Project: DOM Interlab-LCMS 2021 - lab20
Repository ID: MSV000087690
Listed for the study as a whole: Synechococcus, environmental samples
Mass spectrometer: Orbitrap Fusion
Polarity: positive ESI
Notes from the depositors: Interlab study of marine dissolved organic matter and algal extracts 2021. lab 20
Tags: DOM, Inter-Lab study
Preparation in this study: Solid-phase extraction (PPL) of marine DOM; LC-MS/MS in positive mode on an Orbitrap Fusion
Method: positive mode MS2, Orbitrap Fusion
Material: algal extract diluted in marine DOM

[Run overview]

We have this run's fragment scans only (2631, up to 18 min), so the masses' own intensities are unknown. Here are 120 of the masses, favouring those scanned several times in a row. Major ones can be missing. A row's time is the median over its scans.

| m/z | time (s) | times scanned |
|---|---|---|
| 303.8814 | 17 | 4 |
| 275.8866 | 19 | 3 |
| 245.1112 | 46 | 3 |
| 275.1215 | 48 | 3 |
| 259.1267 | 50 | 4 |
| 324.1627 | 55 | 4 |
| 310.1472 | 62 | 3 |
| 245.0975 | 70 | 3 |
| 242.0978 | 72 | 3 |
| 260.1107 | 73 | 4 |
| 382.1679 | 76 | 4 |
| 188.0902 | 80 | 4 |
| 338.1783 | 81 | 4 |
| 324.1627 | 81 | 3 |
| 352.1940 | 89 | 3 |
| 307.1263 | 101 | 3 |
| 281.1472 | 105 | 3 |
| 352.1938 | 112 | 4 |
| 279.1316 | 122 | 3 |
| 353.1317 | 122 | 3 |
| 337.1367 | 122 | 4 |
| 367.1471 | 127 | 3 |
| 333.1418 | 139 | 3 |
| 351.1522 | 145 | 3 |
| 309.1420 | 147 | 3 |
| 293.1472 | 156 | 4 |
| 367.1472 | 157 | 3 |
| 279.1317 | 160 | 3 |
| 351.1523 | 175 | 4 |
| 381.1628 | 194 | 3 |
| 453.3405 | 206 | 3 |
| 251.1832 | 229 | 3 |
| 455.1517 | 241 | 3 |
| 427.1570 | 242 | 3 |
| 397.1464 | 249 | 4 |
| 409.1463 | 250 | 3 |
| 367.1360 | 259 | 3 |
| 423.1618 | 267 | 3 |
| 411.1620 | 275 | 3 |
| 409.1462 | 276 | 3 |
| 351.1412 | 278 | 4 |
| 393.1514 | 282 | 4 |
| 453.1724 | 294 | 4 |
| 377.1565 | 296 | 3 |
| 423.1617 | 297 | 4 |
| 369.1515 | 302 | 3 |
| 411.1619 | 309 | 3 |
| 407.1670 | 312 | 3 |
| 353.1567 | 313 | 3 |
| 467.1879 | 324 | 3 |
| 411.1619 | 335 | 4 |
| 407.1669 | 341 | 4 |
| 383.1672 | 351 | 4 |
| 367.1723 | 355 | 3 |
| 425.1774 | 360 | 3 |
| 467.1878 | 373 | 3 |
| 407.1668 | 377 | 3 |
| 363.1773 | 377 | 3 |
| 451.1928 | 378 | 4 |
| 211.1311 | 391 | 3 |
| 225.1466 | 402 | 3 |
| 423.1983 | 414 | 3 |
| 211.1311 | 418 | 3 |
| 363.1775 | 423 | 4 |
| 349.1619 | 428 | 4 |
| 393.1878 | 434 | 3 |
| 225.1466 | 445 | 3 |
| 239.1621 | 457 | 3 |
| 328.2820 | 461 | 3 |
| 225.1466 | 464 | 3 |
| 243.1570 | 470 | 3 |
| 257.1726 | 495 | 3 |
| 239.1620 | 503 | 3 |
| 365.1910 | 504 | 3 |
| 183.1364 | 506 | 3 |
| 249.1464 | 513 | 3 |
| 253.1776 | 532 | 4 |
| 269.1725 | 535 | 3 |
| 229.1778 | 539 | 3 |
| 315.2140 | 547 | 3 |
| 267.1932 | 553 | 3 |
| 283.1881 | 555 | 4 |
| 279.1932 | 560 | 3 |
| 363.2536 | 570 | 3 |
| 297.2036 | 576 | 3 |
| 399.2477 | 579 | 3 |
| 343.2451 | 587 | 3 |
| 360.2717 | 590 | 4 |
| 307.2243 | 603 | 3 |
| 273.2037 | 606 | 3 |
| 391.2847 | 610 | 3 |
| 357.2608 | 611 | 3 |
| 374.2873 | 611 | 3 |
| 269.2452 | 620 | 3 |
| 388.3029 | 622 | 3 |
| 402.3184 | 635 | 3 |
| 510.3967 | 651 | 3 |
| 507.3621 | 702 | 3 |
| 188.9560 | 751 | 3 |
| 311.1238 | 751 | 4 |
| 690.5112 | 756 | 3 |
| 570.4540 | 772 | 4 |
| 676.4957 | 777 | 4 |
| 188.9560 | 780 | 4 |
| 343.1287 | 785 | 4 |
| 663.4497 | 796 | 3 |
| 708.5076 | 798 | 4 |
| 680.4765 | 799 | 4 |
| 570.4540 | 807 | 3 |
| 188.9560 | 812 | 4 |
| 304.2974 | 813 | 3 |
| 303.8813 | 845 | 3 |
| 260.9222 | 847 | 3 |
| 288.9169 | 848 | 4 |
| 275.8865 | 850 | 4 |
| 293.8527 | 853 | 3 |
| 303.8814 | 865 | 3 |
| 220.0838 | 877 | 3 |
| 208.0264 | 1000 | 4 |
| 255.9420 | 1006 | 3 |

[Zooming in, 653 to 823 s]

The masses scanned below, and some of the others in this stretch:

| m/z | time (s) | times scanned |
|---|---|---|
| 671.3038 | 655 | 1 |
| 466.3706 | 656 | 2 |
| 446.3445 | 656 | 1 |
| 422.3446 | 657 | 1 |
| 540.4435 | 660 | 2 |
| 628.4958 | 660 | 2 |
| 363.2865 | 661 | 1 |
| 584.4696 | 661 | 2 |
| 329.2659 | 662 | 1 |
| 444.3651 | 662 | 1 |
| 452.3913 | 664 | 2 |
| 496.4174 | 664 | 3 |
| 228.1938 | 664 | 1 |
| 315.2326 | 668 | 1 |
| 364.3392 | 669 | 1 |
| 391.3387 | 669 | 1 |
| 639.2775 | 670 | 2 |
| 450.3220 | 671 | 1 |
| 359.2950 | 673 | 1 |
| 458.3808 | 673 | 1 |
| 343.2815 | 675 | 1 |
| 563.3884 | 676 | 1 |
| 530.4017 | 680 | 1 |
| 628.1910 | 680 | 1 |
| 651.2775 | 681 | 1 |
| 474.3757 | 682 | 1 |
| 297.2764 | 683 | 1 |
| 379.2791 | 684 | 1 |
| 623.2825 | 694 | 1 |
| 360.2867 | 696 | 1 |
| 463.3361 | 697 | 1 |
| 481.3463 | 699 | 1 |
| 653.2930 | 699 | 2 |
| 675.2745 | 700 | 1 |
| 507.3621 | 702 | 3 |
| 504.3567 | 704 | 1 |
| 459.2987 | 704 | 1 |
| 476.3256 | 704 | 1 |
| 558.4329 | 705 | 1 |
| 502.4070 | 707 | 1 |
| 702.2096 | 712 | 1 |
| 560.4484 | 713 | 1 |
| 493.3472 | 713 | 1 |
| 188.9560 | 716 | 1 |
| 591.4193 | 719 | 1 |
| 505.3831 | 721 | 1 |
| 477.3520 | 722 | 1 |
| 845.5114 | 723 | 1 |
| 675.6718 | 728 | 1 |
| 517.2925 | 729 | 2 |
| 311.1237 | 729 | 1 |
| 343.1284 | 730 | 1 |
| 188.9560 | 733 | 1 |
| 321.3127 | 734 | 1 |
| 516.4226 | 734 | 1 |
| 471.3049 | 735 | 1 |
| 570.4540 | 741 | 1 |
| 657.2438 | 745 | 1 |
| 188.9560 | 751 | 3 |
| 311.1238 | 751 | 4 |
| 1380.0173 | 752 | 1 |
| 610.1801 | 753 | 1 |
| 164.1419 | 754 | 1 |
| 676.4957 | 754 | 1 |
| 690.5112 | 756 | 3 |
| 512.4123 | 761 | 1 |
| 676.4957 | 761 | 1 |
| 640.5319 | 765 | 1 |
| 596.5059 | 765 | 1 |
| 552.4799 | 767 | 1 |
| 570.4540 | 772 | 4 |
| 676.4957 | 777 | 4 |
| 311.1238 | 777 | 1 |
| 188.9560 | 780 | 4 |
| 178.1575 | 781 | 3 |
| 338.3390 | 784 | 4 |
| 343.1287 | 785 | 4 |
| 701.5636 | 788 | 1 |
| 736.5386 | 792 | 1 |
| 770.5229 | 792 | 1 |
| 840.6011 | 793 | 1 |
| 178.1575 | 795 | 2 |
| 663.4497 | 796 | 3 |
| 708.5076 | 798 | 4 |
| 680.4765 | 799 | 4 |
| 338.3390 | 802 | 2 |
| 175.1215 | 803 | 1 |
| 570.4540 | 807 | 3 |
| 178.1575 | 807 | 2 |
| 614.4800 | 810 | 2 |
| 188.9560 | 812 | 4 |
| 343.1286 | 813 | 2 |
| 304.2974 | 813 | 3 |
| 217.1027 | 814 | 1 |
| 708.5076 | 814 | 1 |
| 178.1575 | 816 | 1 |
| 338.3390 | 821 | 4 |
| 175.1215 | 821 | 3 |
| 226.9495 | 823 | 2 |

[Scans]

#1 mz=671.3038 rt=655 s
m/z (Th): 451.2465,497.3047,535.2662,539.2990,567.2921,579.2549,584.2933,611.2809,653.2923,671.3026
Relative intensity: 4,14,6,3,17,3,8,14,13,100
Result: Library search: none. Ranked ion formulas (unconfirmed): C33H51O12S+, score 0.37; C36H48ClN2O8+, score 0.10. Precursor loses H2O to 653.2923, C2H4O2 to 611.2809.

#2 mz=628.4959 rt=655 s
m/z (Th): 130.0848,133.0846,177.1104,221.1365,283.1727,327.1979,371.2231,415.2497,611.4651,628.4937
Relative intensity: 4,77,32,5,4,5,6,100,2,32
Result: Ion C32H70NO10+, likely [M+NH4]+ of C32H66O10; structure open.
Assigned peaks:
  628.4937 = precursor
  415.2497 = C18H39O10+
  371.2231 = C16H35O9+
  327.1979 = C14H31O8+
  221.1365 = C10H21O5+
  177.1104 = C8H17O4+
  133.0846 = C6H13O3+
Ranked candidates for C32H66O10 [M+NH4]+:
  CCCCCCCCCCCCCCOCCOCCOCCOCCOCCOCCOCCOCCOCCO: 0.51
  other: 0.49

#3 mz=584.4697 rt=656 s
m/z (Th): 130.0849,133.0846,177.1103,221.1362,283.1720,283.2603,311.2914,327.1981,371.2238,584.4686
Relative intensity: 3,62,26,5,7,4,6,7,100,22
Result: Best ion formula, uncertain: C30H66NO9+.
Assigned peaks:
  584.4686 = precursor
  371.2238 = C16H35O9+
  327.1981 = C14H31O8+
  311.2914 = C20H39O2+
  283.2603 = C18H35O2+
  283.1720 = C12H27O7+
  221.1362 = C10H21O5+
  177.1103 = C8H17O4+
  133.0846 = C6H13O3+
Ranked candidates for C30H62O9 [M+NH4]+:
  CCCCCCCCCCCCCCOCCOCCOCCOCCOCCOCCOCCOCCO: 0.47
  other: 0.53

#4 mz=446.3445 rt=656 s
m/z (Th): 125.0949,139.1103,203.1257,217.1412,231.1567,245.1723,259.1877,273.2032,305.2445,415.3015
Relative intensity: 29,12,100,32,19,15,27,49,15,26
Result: Ion C24H48NO6+, likely [M+NH4]+ of C24H44O6; structure open.
Assigned peaks:
  415.3015 = C23H43O6+ (loss of CH5N)
  273.2032 = C15H29O4+ (loss of C9H19NO2)
  259.1877 = C14H27O4+ (loss of C10H21NO2)
  245.1723 = C13H25O4+
  231.1567 = C12H23O4+
  217.1412 = C11H21O4+
  203.1257 = C10H19O4+
  139.1103 = C9H15O+
  125.0949 = C8H13O+

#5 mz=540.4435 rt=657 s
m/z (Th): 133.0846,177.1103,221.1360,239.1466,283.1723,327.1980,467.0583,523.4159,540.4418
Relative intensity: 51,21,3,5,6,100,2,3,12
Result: Ion C28H62NO8+, likely [M+NH4]+ of C28H58O8; structure open.
Assigned peaks:
  540.4418 = precursor
  327.1980 = C14H31O8+
  283.1723 = C12H27O7+
  239.1466 = C10H23O6+
Ranked candidates for C28H58O8 [M+NH4]+:
  CCCCCCCCCCCCCCOCCOCCOCCOCCOCCOCCOCCO: 0.51
  CCCCCCCCCCCCC(C)OCCOCCOCCOCCOCCOCCOCCO (in silico): 0.03
  other: 0.46

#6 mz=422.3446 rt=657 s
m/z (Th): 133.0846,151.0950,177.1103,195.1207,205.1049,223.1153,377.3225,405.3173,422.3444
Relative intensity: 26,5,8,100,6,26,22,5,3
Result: Best ion formula, uncertain: C22H48NO6+.
Assigned peaks:
  422.3444 = precursor
  405.3173 = C22H45O6+ (loss of NH3)
  377.3225 = C21H45O5+ (loss of CH3NO)
  223.1153 = C9H19O6+ (loss of C13H29N)
  205.1049 = C9H17O5+
  195.1207 = C8H19O5+
  151.0950 = C6H15O4+

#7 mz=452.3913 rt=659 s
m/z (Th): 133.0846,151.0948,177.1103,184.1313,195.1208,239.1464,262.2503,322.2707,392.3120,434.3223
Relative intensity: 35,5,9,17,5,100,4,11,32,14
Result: Ion C24H54NO6+, likely [M+NH4]+ of C24H50O6; structure open.
Assigned peaks:
  239.1464 = C10H23O6+
  195.1208 = C8H19O5+
  184.1313 = C10H18NO2+
  151.0948 = C6H15O4+
Ranked candidates for C24H50O6 [M+NH4]+:
  CCCCCCCCCCCCCCOCCOCCOCCOCCOCCO: 0.43
  CCCCCCCCCCCCC(C)OCCOCCOCCOCCOCCO (in silico): 0.05
  other: 0.52

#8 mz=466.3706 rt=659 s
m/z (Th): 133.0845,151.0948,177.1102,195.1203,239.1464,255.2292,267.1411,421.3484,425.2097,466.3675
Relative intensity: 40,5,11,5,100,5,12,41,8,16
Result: Ion C24H52NO7+, likely [M+NH4]+ of C24H48O7; structure open.
Assigned peaks:
  466.3675 = precursor
  421.3484 = C23H49O6+ (loss of CH3NO)
  267.1411 = C11H23O7+ (loss of C13H29N)
  255.2292 = C16H31O2+
  239.1464 = C10H23O6+
  195.1203 = C8H19O5+
  151.0948 = C6H15O4+

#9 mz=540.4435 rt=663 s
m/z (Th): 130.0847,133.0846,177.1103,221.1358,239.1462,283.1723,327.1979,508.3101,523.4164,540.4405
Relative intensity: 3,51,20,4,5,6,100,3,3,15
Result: Ion C28H62NO8+, likely [M+NH4]+ of C28H58O8; structure open.
Assigned peaks:
  540.4405 = precursor
  327.1979 = C14H31O8+
  283.1723 = C12H27O7+
  239.1462 = C10H23O6+
Ranked candidates for C28H58O8 [M+NH4]+:
  CCCCCCCCCCCCCCOCCOCCOCCOCCOCCOCCOCCO: 0.51
  CCCCCCCCCCCCC(C)OCCOCCOCCOCCOCCOCCOCCO (in silico): 0.03
  other: 0.46

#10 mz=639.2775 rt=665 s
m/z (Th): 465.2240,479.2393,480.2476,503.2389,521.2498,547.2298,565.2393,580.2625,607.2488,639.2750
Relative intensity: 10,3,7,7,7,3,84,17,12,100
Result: Best ion formula, uncertain: C36H39N4O7+.
Assigned peaks:
  639.2750 = precursor
  607.2488 = C35H35N4O6+ (loss of CH4O)
  565.2393 = C33H33N4O5+ (loss of C3H6O2)
  521.2498 = C32H33N4O3+ (loss of C4H6O4)
  480.2476 = C32H34NO3+ (loss of C4H5N3O4)
  465.2240 = C29H29N4O2+ (loss of C7H10O5)

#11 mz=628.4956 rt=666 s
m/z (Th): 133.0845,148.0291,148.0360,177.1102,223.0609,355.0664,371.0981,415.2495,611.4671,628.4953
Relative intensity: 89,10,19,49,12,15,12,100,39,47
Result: Ion C32H70NO10+, likely [M+NH4]+ of C32H66O10; structure open. This scan alone may not settle the call.
Assigned peaks:
  628.4953 = precursor
  611.4671 = C32H67O10+ (loss of NH3)
  415.2495 = C18H39O10+
  177.1102 = C8H17O4+
  133.0845 = C6H13O3+
Ranked candidates for C32H66O10 [M+NH4]+:
  CCCCCCCCCCCCCCOCCOCCOCCOCCOCCOCCOCCOCCOCCO: 0.31
  CCCCCCCCCCCCC(C)OCCOCCOCCOCCOCCOCCOCCOCCOCCO (in silico): 0.03
  other: 0.66

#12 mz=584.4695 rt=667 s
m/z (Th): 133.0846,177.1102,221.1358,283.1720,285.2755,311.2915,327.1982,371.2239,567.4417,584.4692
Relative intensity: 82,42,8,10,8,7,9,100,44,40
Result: Ion C30H66NO9+, likely [M+NH4]+ of C30H62O9; structure open.
Assigned peaks:
  584.4692 = precursor
  567.4417 = C30H63O9+ (loss of NH3)
  371.2239 = C16H35O9+
  327.1982 = C14H31O8+
  311.2915 = C20H39O2+
  285.2755 = C18H37O2+
  283.1720 = C12H27O7+
  221.1358 = C10H21O5+
  177.1102 = C8H17O4+
  133.0846 = C6H13O3+
Ranked candidates for C30H62O9 [M+NH4]+:
  CCCCCCCCCCCCCCOCCOCCOCCOCCOCCOCCOCCOCCO: 0.43
  CCCCCCCCCCCCC(C)OCCOCCOCCOCCOCCOCCOCCOCCO (in silico): 0.05
  other: 0.52

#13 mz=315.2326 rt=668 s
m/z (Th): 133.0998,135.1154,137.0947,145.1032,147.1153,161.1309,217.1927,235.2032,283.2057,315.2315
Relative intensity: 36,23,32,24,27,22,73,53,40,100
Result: Ion C18H35O2S+, likely [M+H]+ of C18H34O2S; structure open.
Assigned peaks:
  315.2315 = precursor
  283.2057 = C17H31OS+ (loss of CH4O)
  235.2032 = C16H27O+
  217.1927 = C16H25+
  161.1309 = C12H17+
  147.1153 = C11H15+
  145.1032 = C8H17S+ (loss of C10H18O2)
  137.0947 = C9H13O+
  135.1154 = C10H15+
  133.0998 = C10H13+

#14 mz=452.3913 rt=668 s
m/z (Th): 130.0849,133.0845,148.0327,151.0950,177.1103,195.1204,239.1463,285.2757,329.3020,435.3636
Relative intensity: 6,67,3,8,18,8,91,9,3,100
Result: [M+NH4]+ of C24H50O6; a weak lead is CCCCCCCCCCCCCCOCCOCCOCCOCCOCCO or something close to it.
Assigned peaks:
  435.3636 = C24H51O6+ (loss of NH3)
  239.1463 = C10H23O6+
  195.1204 = C8H19O5+
  151.0950 = C6H15O4+
Ranked candidates for C24H50O6 [M+NH4]+:
  CCCCCCCCCCCCCCOCCOCCOCCOCCOCCO: 0.43
  CCCCCCCCCCCCC(C)OCCOCCOCCOCCOCCO (in silico): 0.05
  other: 0.52

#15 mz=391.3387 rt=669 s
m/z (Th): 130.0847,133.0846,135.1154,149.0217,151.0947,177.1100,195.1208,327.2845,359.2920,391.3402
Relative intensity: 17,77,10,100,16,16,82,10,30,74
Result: Composition C22H47O5+; not identified further.
Assigned peaks:
  391.3402 = precursor
  195.1208 = C8H19O5+ (loss of C14H28)
  151.0947 = C6H15O4+
  135.1154 = C10H15+

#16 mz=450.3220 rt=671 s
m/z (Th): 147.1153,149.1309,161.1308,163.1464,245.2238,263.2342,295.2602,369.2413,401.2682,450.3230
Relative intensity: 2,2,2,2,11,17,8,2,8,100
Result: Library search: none. Formula: undetermined. Small ions: 163.1464 C12H19+, 161.1308 C12H17+, 149.1309 C11H17+, 147.1153 C11H15+.

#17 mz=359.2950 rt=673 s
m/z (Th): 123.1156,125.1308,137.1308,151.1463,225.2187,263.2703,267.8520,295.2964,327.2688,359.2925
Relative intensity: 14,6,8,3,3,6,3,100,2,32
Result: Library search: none. Ranked ion formulas (unconfirmed): C21H43O2S+, score 0.13. Small ions: 137.1308 C10H17+, 125.1308 C9H17+, 123.1156 C9H15+.

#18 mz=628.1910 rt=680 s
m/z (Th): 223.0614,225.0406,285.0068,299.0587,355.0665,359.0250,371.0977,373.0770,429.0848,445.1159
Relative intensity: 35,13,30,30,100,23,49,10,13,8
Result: Likely siloxane background ion.

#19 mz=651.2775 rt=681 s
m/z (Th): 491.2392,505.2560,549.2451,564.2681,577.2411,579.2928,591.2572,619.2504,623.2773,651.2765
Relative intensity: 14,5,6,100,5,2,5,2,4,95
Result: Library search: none. Formula: undetermined.

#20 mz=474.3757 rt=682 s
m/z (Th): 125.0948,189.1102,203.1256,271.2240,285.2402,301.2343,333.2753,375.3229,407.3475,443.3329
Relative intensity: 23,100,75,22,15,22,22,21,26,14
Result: Ion C26H52NO6+, likely [M+NH4]+ of C26H48O6; structure open. This scan alone may not settle the call.
Assigned peaks:
  443.3329 = C25H47O6+ (loss of CH5N)
  375.3229 = C25H43O2+
  301.2343 = C17H33O4+ (loss of C9H19NO2)
  285.2402 = C17H33O3+ (loss of C9H19NO3)
  271.2240 = C16H31O3+
  203.1256 = C10H19O4+
  189.1102 = C9H17O4+
  125.0948 = C8H13O+

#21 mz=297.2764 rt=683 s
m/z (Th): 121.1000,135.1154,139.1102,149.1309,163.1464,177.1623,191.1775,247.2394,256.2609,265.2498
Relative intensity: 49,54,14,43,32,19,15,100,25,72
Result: Ion C19H37O2+, likely [M+H]+ of C19H36O2; structure open.
Assigned peaks:
  265.2498 = C18H33O+ (loss of CH4O)
  247.2394 = C18H31+
  163.1464 = C12H19+
  149.1309 = C11H17+
  139.1102 = C9H15O+ (loss of C10H22O)
  135.1154 = C10H15+
  121.1000 = C9H13+

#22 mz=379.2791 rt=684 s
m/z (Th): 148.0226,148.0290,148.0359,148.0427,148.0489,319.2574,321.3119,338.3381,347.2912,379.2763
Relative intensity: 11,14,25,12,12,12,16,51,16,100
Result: Best ion formula, uncertain: C21H40NaO4+. This ion alone may not settle the call.

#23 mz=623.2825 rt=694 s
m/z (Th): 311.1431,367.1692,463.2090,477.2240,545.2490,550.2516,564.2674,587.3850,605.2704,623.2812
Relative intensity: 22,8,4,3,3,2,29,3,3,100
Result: Best ion formula, uncertain: C36H39N4O6+.
Assigned peaks:
  623.2812 = precursor
  605.2704 = C36H37N4O5+ (loss of H2O)
  545.2490 = C34H33N4O3+ (loss of C2H6O3)
  477.2240 = C30H29N4O2+ (loss of C6H10O4)
  463.2090 = C29H27N4O2+ (loss of C7H12O4)
  367.1692 = C17H25N3O6+•

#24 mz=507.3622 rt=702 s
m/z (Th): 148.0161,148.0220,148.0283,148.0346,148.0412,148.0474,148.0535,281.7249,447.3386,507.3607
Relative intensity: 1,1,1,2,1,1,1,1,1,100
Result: Best ion formula, uncertain: C28H52NaO6+. This ion alone may not settle the call.

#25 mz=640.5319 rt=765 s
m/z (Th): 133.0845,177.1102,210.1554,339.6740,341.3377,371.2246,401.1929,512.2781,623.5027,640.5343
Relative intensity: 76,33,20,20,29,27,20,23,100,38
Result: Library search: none. Formula: undetermined. Small ions: 133.0845 C6H13O3+. Possible markers: 133.0845 (polyethylene glycol unit).

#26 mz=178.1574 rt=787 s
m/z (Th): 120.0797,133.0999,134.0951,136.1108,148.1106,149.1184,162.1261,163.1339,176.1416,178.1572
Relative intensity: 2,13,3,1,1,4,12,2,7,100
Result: Ion C12H20N+, likely [M+H]+ of C12H19N; structure open. Class: Benzene and substituted derivatives.
Assigned peaks:
  178.1572 = precursor
  163.1339 = C11H17N+•
  162.1261 = C11H16N+ (loss of CH4)
  149.1184 = C10H15N+•
  148.1106 = C10H14N+ (loss of C2H6)
  136.1108 = C9H14N+ (loss of C3H6)
  134.0951 = C9H12N+ (loss of C3H8)
  133.0999 = C10H13+ (loss of C2H7N)
  120.0797 = C8H10N+ (loss of C4H10)
Ranked candidates for C12H19N [M+H]+:
  2,6-Diisopropylaniline, CC(C)c1cccc(C(C)C)c1N: 0.30
  other: 0.70

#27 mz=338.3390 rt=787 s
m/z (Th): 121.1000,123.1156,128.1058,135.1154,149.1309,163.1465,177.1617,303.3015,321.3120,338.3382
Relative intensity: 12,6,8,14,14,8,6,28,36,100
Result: Lipid FA 22:1 amide (C22H43NO, [M+H]+), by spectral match.
Assigned peaks:
  338.3382 = precursor
  321.3120 = C22H41O+ (loss of NH3)
  303.3015 = C22H39+ (loss of H2O + NH3)
  177.1617 = C13H21+
  163.1465 = C12H19+
  149.1309 = C11H17+
  135.1154 = C10H15+
  128.1058 = C7H14NO+
  123.1156 = C9H15+
  121.1000 = C9H13+

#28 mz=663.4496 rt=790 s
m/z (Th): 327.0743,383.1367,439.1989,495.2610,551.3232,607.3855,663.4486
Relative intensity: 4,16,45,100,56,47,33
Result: [M+H]+ of Tris(2,4-di-tert-butylphenyl)phosphate (C42H63O4P); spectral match. O(c1ccc(C(C)(C)C)cc1C(C)(C)C)P(=O)(Oc1ccc(C(C)(C)C)cc1C(C)(C)C)Oc1ccc(C(C)(C)C)cc1C(C)(C)C.
Assigned peaks:
  663.4486 = precursor
  607.3855 = C38H56O4P+ (loss of C4H8)
  551.3232 = C34H48O4P+ (loss of C8H16)
  495.2610 = C30H40O4P+ (loss of C12H24)
  439.1989 = C26H32O4P+
  383.1367 = C22H24O4P+

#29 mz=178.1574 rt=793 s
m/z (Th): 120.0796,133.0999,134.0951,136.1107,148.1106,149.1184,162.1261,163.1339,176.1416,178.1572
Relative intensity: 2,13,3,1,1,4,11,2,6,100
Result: Composition C12H20N+; not identified further.
Assigned peaks:
  178.1572 = precursor
  163.1339 = C11H17N+•
  162.1261 = C11H16N+ (loss of CH4)
  149.1184 = C10H15N+•
  148.1106 = C10H14N+ (loss of C2H6)
  136.1107 = C9H14N+ (loss of C3H6)
  134.0951 = C9H12N+ (loss of C3H8)
  133.0999 = C10H13+ (loss of C2H7N)
  120.0796 = C8H10N+ (loss of C4H10)

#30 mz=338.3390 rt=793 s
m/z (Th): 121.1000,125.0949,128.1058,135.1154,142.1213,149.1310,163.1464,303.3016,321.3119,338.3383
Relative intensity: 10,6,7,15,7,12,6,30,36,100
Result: C22H43NO, seen as [M+H]+: FA 22:1 amide.
Assigned peaks:
  338.3383 = precursor
  321.3119 = C22H41O+ (loss of NH3)
  303.3016 = C22H39+ (loss of H2O + NH3)
  163.1464 = C12H19+
  149.1310 = C11H17+
  142.1213 = C8H16NO+ (loss of C14H28)
  135.1154 = C10H15+
  128.1058 = C7H14NO+
  121.1000 = C9H13+

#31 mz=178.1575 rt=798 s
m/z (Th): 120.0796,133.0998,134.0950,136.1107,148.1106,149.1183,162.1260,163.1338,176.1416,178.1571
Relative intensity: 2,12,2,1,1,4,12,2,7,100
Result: Ion C12H20N+, likely [M+H]+ of C12H19N; structure open.
Assigned peaks:
  178.1571 = precursor
  163.1338 = C11H17N+•
  162.1260 = C11H16N+ (loss of CH4)
  149.1183 = C10H15N+•
  148.1106 = C10H14N+ (loss of C2H6)
  136.1107 = C9H14N+ (loss of C3H6)
  134.0950 = C9H12N+ (loss of C3H8)
  133.0998 = C10H13+ (loss of C2H7N)
  120.0796 = C8H10N+ (loss of C4H10)
Ranked candidates for C12H19N [M+H]+:
  2,6-Diisopropylaniline, CC(C)c1cccc(C(C)C)c1N: 0.30
  other: 0.70

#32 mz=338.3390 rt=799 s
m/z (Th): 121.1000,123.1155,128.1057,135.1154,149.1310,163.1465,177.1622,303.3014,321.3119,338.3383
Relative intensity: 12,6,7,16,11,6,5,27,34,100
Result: FA 22:1 amide, C22H43NO, [M+H]+ (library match).
Assigned peaks:
  338.3383 = precursor
  321.3119 = C22H41O+ (loss of NH3)
  303.3014 = C22H39+ (loss of H2O + NH3)
  177.1622 = C13H21+
  163.1465 = C12H19+
  149.1310 = C11H17+
  135.1154 = C10H15+
  128.1057 = C7H14NO+
  123.1155 = C9H15+
  121.1000 = C9H13+

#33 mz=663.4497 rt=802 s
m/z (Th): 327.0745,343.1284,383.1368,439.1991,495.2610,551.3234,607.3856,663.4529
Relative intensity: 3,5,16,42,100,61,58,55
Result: C42H63O4P, seen as [M+H]+. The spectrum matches Tris(2,4-di-tert-butylphenyl)phosphate, CC(C)(C)c1ccc(OP(=O)(Oc2ccc(C(C)(C)C)cc2C(C)(C)C)Oc2ccc(C(C)(C)C)cc2C(C)(C)C)c(C(C)(C)C)c1 (MSI level 2).
Assigned peaks:
  663.4529 = precursor
  607.3856 = C38H56O4P+ (loss of C4H8)
  551.3234 = C34H48O4P+ (loss of C8H16)
  495.2610 = C30H40O4P+ (loss of C12H24)
  439.1991 = C26H32O4P+
  383.1368 = C22H24O4P+

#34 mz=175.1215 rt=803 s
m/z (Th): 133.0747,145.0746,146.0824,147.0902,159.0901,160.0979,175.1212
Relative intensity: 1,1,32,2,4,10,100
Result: Ion C11H15N2+, likely [M+H]+ of C11H14N2; structure open.
Assigned peaks:
  175.1212 = precursor
  160.0979 = C10H12N2+•
  159.0901 = C10H11N2+ (loss of CH4)
  147.0902 = C9H11N2+ (loss of C2H4)
  146.0824 = C9H10N2+•
Ranked candidates:
  6-methyl-2-propyl-1H-benzimidazole, CCCc1nc2ccc(C)cc2[nH]1 as [M+H]+: 0.19
  1-ethyl-2,3-dimethylbenzimidazol-3-ium, CCn1c(C)[n+](C)c2ccccc21 as [M]+: 0.03
  other: 0.78

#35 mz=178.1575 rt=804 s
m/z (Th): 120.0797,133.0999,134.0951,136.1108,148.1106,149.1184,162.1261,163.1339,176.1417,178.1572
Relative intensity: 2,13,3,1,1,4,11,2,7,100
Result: Ion C12H20N+, likely [M+H]+ of C12H19N; structure open.
Assigned peaks:
  178.1572 = precursor
  163.1339 = C11H17N+•
  162.1261 = C11H16N+ (loss of CH4)
  149.1184 = C10H15N+•
  148.1106 = C10H14N+ (loss of C2H6)
  136.1108 = C9H14N+ (loss of C3H6)
  134.0951 = C9H12N+ (loss of C3H8)
  133.0999 = C10H13+ (loss of C2H7N)
  120.0797 = C8H10N+ (loss of C4H10)
Ranked candidates for C12H19N [M+H]+:
  2,6-Diisopropylaniline, CC(C)c1cccc(C(C)C)c1N: 0.30
  other: 0.70

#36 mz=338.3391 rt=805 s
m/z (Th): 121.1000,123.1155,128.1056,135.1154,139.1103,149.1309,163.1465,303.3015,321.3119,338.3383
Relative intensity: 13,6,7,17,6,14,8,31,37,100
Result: C22H43NO, seen as [M+H]+: FA 22:1 amide.
Assigned peaks:
  338.3383 = precursor
  321.3119 = C22H41O+ (loss of NH3)
  303.3015 = C22H39+ (loss of H2O + NH3)
  163.1465 = C12H19+
  149.1309 = C11H17+
  139.1103 = C9H15O+ (loss of C13H29N)
  135.1154 = C10H15+
  128.1056 = C7H14NO+
  123.1155 = C9H15+
  121.1000 = C9H13+

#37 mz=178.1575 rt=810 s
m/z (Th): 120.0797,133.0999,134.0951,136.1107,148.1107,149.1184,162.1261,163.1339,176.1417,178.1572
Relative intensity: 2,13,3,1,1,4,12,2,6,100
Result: Ion C12H20N+, likely [M+H]+ of C12H19N; structure open.
Assigned peaks:
  178.1572 = precursor
  163.1339 = C11H17N+•
  162.1261 = C11H16N+ (loss of CH4)
  149.1184 = C10H15N+•
  148.1107 = C10H14N+ (loss of C2H6)
  136.1107 = C9H14N+ (loss of C3H6)
  134.0951 = C9H12N+ (loss of C3H8)
  133.0999 = C10H13+ (loss of C2H7N)
  120.0797 = C8H10N+ (loss of C4H10)
Ranked candidates for C12H19N [M+H]+:
  2,6-Diisopropylaniline, CC(C)c1cccc(C(C)C)c1N: 0.30
  other: 0.70

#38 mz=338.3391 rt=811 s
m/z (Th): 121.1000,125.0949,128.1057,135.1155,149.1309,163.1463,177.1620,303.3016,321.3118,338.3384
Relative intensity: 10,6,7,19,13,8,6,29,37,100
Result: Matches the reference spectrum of FA 22:1 amide: C22H43NO, ion [M+H]+.
Assigned peaks:
  338.3384 = precursor
  321.3118 = C22H41O+ (loss of NH3)
  303.3016 = C22H39+ (loss of H2O + NH3)
  177.1620 = C13H21+
  163.1463 = C12H19+
  149.1309 = C11H17+
  135.1155 = C10H15+
  128.1057 = C7H14NO+
  121.1000 = C9H13+

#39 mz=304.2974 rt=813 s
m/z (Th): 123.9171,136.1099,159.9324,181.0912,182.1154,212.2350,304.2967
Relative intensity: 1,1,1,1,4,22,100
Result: Composition C21H38N+; not identified further.
Assigned peaks:
  304.2967 = precursor
  212.2350 = C14H30N+ (loss of C7H8)

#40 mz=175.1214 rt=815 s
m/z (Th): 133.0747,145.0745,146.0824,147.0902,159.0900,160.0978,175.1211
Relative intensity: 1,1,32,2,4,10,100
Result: Ion C11H15N2+, likely [M+H]+ of C11H14N2; structure open.
Assigned peaks:
  175.1211 = precursor
  160.0978 = C10H12N2+•
  159.0900 = C10H11N2+ (loss of CH4)
  147.0902 = C9H11N2+ (loss of C2H4)
  146.0824 = C9H10N2+•
Ranked candidates:
  6-methyl-2-propyl-1H-benzimidazole, CCCc1nc2ccc(C)cc2[nH]1 as [M+H]+: 0.19
  1-ethyl-2,3-dimethylbenzimidazol-3-ium, CCn1c(C)[n+](C)c2ccccc21 as [M]+: 0.03
  other: 0.78

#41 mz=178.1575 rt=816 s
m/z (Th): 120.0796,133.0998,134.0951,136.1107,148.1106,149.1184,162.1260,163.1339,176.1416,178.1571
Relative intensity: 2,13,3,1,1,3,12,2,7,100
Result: Ion C12H20N+, likely [M+H]+ of C12H19N; structure open.
Assigned peaks:
  178.1571 = precursor
  163.1339 = C11H17N+•
  162.1260 = C11H16N+ (loss of CH4)
  149.1184 = C10H15N+•
  148.1106 = C10H14N+ (loss of C2H6)
  136.1107 = C9H14N+ (loss of C3H6)
  134.0951 = C9H12N+ (loss of C3H8)
  133.0998 = C10H13+ (loss of C2H7N)
  120.0796 = C8H10N+ (loss of C4H10)
Ranked candidates for C12H19N [M+H]+:
  2,6-Diisopropylaniline, CC(C)c1cccc(C(C)C)c1N: 0.30
  other: 0.70

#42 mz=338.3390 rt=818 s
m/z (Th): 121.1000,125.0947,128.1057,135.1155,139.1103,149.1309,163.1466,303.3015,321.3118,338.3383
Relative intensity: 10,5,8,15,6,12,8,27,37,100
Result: C22H43NO, seen as [M+H]+: FA 22:1 amide. Double-bond position and branching are not determined.
Assigned peaks:
  338.3383 = precursor
  321.3118 = C22H41O+ (loss of NH3)
  303.3015 = C22H39+ (loss of H2O + NH3)
  163.1466 = C12H19+
  149.1309 = C11H17+
  139.1103 = C9H15O+ (loss of C13H29N)
  135.1155 = C10H15+
  128.1057 = C7H14NO+
  121.1000 = C9H13+

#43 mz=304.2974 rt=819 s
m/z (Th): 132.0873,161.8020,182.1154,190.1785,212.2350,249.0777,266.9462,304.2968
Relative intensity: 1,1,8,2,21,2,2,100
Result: Composition C21H38N+; not identified further. Class: Benzene and substituted derivatives.
Assigned peaks:
  304.2968 = precursor
  212.2350 = C14H30N+ (loss of C7H8)

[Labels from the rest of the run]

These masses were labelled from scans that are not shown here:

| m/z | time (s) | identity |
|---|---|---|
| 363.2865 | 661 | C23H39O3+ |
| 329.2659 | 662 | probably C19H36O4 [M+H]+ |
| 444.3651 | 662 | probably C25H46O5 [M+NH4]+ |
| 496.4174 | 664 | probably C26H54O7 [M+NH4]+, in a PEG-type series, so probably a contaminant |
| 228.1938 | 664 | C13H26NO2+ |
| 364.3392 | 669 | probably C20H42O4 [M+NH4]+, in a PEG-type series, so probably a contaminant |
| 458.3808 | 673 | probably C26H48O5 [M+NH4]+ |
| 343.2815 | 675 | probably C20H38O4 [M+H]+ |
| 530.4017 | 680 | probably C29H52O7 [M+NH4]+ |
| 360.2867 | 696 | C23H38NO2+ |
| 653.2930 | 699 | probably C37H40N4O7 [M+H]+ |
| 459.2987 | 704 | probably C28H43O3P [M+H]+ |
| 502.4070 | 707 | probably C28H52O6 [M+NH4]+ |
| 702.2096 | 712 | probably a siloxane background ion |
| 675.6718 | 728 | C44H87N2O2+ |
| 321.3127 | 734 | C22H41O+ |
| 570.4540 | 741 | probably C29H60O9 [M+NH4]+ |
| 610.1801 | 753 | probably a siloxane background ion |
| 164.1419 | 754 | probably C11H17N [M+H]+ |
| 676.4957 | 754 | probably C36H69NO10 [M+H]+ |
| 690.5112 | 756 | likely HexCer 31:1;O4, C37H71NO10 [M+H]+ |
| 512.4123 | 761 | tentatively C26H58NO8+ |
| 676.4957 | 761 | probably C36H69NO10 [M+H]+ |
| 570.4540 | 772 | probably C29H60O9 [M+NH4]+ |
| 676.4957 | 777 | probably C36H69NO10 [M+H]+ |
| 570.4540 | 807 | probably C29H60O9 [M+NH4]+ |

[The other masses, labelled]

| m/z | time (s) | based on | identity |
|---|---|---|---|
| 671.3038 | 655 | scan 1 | unknown |
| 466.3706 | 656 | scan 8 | probably C24H48O7 [M+NH4]+ |
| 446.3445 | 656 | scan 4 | probably C24H44O6 [M+NH4]+ |
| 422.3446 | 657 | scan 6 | tentatively C22H48NO6+ |
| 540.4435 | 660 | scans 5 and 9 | probably C28H58O8 [M+NH4]+, in a PEG-type series, so probably a contaminant |
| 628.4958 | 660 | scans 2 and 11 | probably C32H66O10 [M+NH4]+, in a PEG-type series, so probably a contaminant |
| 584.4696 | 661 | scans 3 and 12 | probably C30H62O9 [M+NH4]+, in a PEG-type series, so probably a contaminant |
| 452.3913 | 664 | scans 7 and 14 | tentatively CCCCCCCCCCCCCCOCCOCCOCCOCCOCCO or an isomer, C24H50O6 [M+NH4]+, usually a lab contaminant |
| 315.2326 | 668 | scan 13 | probably C18H34O2S [M+H]+ |
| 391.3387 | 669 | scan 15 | C22H47O5+ |
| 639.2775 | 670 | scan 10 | tentatively C36H39N4O7+ |
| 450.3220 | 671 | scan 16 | unknown |
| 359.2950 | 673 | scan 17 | unknown |
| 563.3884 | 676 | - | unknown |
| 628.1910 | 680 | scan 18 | probably a siloxane background ion |
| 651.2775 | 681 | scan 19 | unknown |
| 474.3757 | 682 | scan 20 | probably C26H48O6 [M+NH4]+ |
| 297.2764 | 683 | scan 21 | probably C19H36O2 [M+H]+ |
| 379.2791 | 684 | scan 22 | tentatively C21H40NaO4+ |
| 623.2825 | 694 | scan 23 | tentatively C36H39N4O6+ |
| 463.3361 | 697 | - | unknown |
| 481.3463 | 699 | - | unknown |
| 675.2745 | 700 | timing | probably [M+Na]+ of the molecule that gives 653.2930 (C37H40N4O7) |
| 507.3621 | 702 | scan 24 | tentatively C28H52NaO6+ |
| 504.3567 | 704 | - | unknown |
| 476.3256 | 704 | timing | probably [M+NH4]+ of the molecule that gives 459.2987 (C28H43O3P) |
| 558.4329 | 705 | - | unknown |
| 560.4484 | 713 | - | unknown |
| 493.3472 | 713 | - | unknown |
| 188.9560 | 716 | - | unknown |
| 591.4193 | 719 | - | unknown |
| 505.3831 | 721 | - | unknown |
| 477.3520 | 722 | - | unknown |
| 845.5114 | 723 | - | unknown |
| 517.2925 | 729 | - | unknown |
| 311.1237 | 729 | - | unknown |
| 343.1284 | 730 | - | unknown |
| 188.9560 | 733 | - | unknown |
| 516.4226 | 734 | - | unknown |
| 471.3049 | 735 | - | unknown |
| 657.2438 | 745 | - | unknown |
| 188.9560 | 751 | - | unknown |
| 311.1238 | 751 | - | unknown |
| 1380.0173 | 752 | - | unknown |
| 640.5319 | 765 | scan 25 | unknown |
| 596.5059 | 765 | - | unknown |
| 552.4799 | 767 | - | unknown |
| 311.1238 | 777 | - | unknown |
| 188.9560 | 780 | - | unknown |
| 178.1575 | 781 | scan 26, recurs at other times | probably C12H19N [M+H]+ (perhaps background, or a peak's tail) |
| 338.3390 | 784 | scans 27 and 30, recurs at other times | putatively FA 22:1 amide, C22H43NO [M+H]+, usually a lab contaminant (perhaps background, or a peak's tail) |
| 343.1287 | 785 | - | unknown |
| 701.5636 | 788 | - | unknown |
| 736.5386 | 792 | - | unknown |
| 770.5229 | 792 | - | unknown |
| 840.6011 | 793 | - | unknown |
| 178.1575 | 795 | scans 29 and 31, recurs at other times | probably C12H19N [M+H]+ (perhaps background, or a peak's tail) |
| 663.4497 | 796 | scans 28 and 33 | putatively Tris(2,4-di-tert-butylphenyl)phosphate, C42H63O4P [M+H]+, usually a lab contaminant |
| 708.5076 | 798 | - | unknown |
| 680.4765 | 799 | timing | probably [M+NH4]+ of the molecule that gives 663.4497 (putatively Tris(2,4-di-tert-butylphenyl)phosphate), usually a lab contaminant |
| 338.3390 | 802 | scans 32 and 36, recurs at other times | putatively FA 22:1 amide, C22H43NO [M+H]+, usually a lab contaminant (perhaps background, or a peak's tail) |
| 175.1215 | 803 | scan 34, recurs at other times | probably C11H14N2 [M+H]+ (perhaps background, or a peak's tail) |
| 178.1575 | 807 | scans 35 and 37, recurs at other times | probably C12H19N [M+H]+ (perhaps background, or a peak's tail) |
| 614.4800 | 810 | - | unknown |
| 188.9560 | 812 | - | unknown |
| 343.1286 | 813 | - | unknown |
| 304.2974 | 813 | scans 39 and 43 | C21H38N+ |
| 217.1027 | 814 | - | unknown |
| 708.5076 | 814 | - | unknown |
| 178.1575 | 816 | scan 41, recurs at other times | probably C12H19N [M+H]+ (perhaps background, or a peak's tail) |
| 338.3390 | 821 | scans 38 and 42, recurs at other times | putatively FA 22:1 amide, C22H43NO [M+H]+, usually a lab contaminant (perhaps background, or a peak's tail) |
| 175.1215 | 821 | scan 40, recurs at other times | probably C11H14N2 [M+H]+ (perhaps background, or a peak's tail) |
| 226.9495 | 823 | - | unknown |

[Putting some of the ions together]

- At 699 s, 2 masses probably come from one molecule, C37H40N4O7: 653.2930 [M+H]+ and 675.2745 [M+Na]+.
- At 704 s, 2 masses probably come from one molecule, C28H43O3P: 459.2987 [M+H]+ and 476.3256 [M+NH4]+.
- At 796 s, 2 masses probably come from one molecule, putatively Tris(2,4-di-tert-butylphenyl)phosphate (C42H63O4P), usually a lab contaminant: 663.4497 [M+H]+ and 680.4765 [M+NH4]+.